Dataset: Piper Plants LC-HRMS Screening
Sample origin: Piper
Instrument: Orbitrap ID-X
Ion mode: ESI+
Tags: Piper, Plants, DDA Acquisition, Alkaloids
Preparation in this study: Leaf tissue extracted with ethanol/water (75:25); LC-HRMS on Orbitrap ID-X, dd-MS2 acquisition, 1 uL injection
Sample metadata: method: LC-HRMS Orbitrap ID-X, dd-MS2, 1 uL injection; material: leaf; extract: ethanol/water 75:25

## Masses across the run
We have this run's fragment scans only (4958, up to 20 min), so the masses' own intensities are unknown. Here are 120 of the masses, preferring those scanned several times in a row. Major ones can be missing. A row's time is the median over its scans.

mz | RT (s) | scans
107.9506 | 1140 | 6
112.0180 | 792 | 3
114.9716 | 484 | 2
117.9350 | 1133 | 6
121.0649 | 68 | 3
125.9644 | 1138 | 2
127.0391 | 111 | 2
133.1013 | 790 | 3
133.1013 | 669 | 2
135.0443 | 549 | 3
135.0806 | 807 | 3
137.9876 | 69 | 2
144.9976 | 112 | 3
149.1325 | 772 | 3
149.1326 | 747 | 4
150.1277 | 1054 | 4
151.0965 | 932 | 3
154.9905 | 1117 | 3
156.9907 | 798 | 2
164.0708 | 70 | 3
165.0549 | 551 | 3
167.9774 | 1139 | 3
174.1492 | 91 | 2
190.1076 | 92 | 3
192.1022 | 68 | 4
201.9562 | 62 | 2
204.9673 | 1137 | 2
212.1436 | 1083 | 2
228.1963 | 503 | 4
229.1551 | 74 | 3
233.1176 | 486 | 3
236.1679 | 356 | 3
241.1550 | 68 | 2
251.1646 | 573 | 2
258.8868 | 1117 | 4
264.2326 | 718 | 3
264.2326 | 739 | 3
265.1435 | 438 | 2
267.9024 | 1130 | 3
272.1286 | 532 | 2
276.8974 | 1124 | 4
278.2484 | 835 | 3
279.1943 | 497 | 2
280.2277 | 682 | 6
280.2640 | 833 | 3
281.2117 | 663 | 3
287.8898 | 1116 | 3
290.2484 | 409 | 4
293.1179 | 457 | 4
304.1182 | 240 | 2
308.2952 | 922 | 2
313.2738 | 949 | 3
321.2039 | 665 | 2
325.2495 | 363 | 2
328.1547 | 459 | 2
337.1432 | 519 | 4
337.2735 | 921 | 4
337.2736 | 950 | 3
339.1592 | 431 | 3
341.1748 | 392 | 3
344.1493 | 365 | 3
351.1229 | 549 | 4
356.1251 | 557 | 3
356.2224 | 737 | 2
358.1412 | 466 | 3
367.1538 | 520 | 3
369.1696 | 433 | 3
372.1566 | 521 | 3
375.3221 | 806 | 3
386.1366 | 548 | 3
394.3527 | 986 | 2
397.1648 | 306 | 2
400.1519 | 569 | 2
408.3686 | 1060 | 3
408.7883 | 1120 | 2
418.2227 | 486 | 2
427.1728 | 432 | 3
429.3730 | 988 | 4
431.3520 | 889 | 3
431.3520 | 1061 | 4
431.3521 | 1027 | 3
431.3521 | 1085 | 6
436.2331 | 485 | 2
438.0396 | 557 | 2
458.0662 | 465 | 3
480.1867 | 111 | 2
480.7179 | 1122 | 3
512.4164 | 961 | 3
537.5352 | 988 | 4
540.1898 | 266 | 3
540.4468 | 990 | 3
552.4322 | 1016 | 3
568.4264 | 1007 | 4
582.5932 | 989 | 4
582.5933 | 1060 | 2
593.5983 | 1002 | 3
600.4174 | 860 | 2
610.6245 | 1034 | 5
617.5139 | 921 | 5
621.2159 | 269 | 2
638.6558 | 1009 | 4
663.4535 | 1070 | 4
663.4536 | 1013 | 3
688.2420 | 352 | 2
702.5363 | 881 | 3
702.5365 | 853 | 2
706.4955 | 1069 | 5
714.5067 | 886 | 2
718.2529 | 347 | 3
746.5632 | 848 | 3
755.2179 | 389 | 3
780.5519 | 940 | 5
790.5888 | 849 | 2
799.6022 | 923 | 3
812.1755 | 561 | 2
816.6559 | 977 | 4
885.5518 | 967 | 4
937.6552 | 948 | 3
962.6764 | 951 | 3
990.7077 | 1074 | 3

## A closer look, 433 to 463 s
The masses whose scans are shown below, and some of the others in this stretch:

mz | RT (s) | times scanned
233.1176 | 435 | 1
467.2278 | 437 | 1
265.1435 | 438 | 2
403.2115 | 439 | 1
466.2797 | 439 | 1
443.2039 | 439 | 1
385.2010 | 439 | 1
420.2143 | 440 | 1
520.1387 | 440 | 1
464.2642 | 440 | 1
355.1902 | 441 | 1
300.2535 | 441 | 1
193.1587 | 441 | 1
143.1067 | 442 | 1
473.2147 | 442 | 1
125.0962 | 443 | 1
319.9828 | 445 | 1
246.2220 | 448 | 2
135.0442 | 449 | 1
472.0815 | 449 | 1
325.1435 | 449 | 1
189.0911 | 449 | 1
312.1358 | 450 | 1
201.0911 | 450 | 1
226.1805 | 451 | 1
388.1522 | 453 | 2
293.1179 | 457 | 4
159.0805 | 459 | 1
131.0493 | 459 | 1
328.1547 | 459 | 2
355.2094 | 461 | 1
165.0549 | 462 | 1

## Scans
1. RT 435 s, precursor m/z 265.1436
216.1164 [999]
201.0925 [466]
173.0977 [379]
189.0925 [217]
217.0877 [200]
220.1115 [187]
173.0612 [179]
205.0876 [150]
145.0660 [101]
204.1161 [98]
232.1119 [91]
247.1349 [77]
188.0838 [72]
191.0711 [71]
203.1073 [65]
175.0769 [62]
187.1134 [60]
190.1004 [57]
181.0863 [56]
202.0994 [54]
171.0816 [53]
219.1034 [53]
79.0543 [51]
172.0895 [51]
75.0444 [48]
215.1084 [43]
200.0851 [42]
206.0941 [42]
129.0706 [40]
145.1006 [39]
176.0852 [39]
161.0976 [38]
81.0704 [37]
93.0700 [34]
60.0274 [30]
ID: Ion formula probably C15H21O4+. Another ion of the same compound would help confirm this.

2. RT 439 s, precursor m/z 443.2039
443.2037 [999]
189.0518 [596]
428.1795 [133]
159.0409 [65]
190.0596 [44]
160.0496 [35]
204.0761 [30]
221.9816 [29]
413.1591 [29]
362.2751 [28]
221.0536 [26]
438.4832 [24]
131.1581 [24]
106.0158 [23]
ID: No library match. No confident formula.

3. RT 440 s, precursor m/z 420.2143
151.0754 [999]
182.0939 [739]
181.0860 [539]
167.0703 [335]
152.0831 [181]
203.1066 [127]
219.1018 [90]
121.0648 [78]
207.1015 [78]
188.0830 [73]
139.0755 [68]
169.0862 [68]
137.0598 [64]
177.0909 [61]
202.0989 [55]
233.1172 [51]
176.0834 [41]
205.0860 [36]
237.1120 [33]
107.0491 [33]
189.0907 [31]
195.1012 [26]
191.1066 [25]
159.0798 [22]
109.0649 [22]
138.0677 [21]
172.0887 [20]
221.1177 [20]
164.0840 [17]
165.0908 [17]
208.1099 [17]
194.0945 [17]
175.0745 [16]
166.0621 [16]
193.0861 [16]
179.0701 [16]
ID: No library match. Candidate ion formulas, none certain: C19H35NO7P+ 0.13. Fragments with one fitting formula: 169.0862 C9H13O3+, 167.0703 C9H11O3+, 151.0754 C9H11O2+, 139.0755 C8H11O2+, 137.0598 C8H9O2+, 121.0648 C8H9O+.

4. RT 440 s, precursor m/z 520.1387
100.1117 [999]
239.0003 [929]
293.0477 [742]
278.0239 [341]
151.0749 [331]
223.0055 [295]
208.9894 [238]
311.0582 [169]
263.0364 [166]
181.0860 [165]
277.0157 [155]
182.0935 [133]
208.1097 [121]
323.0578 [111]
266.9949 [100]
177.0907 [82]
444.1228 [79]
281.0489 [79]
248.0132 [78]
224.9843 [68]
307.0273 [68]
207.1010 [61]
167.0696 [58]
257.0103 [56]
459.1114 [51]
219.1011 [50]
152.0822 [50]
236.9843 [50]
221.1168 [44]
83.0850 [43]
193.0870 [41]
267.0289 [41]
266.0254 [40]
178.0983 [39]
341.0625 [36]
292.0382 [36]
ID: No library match. Candidate ion formulas, none certain: C23H26N3O9S+ 0.27. Fragments with one fitting formula: 100.1117 C6H14N+.

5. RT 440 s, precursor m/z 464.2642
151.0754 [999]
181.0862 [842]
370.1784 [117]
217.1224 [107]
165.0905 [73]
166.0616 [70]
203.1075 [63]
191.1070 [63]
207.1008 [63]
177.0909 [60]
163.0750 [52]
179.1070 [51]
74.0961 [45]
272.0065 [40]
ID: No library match. Candidate ion formulas, none certain: C25H38NO7+ 0.82. If C25H38NO7+: peaks explained: 217.1224 C14H17O2+, 207.1008 C12H15O3+, 191.1070 C12H15O2+, 181.0862 C10H13O3+, 179.1070 C11H15O2+, 177.0909 C11H13O2+, 165.0905 C10H13O2+, 163.0750 C10H11O2+, 151.0754 C9H11O2+.

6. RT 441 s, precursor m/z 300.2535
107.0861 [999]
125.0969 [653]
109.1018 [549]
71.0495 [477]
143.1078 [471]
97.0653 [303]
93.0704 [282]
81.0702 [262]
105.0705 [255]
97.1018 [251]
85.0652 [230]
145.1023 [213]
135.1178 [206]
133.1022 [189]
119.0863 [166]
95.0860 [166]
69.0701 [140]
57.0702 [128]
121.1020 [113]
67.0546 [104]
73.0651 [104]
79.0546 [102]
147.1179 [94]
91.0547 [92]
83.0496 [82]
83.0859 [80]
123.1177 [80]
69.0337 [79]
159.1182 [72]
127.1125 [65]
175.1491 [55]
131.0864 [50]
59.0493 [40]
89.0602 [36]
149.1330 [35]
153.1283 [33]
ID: C17H34NO3+; most likely C17H30O3 as [M+NH4]+. No structure assigned. Confidence 0.83.
Annotated peaks: 57.0702 C4H9+ | 67.0546 C5H7+ | 69.0337 C4H5O+ | 69.0701 C5H9+ | 71.0495 C4H7O+ | 73.0651 C4H9O+ | 79.0546 C6H7+ | 81.0702 C6H9+ | 83.0496 C5H7O+ | 83.0859 C6H11+ | 85.0652 C5H9O+ | 91.0547 C7H7+ | 93.0704 C7H9+ | 95.0860 C7H11+ | 97.0653 C6H9O+ | 97.1018 C7H13+ | 105.0705 C8H9+ | 107.0861 C8H11+ | 109.1018 C8H13+ | 119.0863 C9H11+ | 121.1020 C9H13+ | 125.0969 C8H13O+ | 127.1125 C8H15O+ | 131.0864 C10H11+

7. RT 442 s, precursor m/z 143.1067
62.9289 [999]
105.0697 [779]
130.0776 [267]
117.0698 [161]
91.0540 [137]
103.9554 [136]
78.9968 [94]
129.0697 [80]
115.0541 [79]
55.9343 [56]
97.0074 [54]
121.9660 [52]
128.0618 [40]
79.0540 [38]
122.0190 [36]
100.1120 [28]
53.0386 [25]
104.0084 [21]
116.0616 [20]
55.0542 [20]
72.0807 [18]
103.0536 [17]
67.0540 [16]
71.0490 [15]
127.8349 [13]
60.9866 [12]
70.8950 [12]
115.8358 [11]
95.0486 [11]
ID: Ion formula probably C8H15O2+. Some main peaks are unassigned, so the spectrum may be mixed.

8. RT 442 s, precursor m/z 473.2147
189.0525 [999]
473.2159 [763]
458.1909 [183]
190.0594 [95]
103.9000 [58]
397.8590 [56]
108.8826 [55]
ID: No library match. Candidate ion formulas, none certain: C24H34NaO8+ 0.31.

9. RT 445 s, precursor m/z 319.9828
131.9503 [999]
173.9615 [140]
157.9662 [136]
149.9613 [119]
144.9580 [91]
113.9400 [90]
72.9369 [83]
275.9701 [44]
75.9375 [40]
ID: Reads as inorganic or metal-containing ion. Confidence 0.80.

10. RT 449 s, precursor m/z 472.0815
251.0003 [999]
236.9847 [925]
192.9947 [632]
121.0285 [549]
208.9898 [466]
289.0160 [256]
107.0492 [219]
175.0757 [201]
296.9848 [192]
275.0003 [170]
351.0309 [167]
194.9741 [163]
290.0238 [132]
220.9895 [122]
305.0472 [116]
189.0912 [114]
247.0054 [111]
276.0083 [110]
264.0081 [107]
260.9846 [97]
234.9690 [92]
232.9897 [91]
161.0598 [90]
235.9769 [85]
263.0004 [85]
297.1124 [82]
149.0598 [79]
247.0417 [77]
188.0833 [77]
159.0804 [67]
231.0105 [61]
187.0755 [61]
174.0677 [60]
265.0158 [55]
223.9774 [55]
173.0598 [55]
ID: Likely calcium adduct ion: CaC17H24N2O9S+. Confidence 0.63.

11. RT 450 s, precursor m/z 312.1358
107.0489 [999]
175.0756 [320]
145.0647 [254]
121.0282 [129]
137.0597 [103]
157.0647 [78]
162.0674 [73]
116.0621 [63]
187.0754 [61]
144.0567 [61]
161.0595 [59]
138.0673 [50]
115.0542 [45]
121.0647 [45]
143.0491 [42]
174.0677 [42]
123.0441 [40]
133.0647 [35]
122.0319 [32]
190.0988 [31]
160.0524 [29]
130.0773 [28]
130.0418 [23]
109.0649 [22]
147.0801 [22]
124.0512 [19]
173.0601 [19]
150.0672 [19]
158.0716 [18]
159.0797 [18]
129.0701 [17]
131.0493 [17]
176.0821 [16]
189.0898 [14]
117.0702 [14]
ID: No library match. Candidate ion formulas, none certain: C15H23NO4P+ 0.64. If C15H23NO4P+: peaks explained: 157.0647 C11H9O+, 145.0647 C10H9O+, 143.0491 C10H7O+, 121.0647 C8H9O+, 115.0542 C9H7+, 107.0489 C7H7O+.

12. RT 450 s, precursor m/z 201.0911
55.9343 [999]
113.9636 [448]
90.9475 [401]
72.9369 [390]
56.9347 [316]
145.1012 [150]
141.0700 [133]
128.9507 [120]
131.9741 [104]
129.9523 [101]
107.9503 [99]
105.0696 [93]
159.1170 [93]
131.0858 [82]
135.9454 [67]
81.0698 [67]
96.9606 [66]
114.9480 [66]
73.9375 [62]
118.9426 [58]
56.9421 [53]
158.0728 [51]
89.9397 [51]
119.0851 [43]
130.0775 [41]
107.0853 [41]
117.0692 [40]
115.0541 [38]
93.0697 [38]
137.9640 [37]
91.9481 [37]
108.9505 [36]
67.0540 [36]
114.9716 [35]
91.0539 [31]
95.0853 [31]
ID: The ion is C13H13O2+. Another ion of the same compound would help confirm this. Some main peaks are unassigned, so the spectrum may be mixed.

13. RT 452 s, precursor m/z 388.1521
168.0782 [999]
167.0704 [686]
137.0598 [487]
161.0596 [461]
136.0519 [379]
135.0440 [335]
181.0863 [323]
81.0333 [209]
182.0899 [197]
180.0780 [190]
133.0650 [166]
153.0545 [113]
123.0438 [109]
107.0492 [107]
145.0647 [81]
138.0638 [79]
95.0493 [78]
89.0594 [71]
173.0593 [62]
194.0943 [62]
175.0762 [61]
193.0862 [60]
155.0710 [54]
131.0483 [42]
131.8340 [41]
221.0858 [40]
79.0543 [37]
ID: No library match. No confident formula. Fragments with one fitting formula: 167.0704 C9H11O3+, 153.0545 C8H9O3+, 137.0598 C8H9O2+, 123.0438 C7H7O2+, 107.0492 C7H7O+, 95.0493 C6H7O+, 89.0594 C4H9O2+, 81.0333 C5H5O+.

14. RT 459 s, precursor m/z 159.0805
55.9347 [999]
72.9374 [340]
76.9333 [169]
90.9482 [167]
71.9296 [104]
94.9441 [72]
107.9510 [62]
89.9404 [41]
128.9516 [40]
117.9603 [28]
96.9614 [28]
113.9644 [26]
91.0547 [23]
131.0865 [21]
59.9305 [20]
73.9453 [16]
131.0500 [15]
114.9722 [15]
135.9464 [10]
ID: Ion formula probably C11H11O+. Possibly formed in the source. Some main peaks are unassigned, so the spectrum may be mixed.

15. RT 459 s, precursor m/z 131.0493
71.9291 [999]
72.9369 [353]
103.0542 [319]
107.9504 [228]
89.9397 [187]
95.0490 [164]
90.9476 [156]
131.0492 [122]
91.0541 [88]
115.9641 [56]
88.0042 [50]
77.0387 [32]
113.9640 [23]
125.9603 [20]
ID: The ion is C9H7O+. Some main peaks are unassigned, so the spectrum may be mixed.

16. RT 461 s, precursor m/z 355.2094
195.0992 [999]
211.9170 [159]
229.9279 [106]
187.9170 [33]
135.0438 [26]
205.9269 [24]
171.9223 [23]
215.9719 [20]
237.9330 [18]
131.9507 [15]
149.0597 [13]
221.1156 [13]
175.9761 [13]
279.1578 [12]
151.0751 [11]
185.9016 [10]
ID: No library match. No confident formula.

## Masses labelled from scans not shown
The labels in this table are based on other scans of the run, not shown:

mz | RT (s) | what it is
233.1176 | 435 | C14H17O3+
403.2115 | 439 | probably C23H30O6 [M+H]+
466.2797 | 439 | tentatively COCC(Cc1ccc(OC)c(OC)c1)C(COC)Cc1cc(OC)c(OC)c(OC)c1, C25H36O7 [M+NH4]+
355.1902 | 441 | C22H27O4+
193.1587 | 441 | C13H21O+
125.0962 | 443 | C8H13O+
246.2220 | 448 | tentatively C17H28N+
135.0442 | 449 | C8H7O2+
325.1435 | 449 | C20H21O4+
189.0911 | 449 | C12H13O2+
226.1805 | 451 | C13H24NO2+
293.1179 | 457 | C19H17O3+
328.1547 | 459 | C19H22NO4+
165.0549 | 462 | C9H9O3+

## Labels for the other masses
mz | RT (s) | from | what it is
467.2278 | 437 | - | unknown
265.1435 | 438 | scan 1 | tentatively C15H21O4+
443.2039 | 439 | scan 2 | unknown
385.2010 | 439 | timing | probably [M+H-H2O]+ of the molecule that gives 403.2115 (C23H30O6)
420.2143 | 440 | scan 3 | unknown
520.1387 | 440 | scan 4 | unknown
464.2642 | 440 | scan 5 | unknown
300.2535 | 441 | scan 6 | probably C17H30O3 [M+NH4]+
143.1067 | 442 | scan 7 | tentatively C8H15O2+ (the spectrum may be mixed)
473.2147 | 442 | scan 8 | unknown
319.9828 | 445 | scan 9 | probably an inorganic or metal-containing ion
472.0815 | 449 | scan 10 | probably a calcium adduct ion
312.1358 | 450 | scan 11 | unknown
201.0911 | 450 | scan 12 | probably C13H13O2+ (the spectrum may be mixed)
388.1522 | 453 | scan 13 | unknown
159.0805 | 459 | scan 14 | tentatively C11H11O+ (the spectrum may be mixed)
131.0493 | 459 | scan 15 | probably C9H7O+ (the spectrum may be mixed)
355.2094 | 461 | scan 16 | unknown

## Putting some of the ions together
- At 439 s, 2 masses probably come from one molecule, C23H30O6: 403.2115 [M+H]+ and 385.2010 [M+H-H2O]+.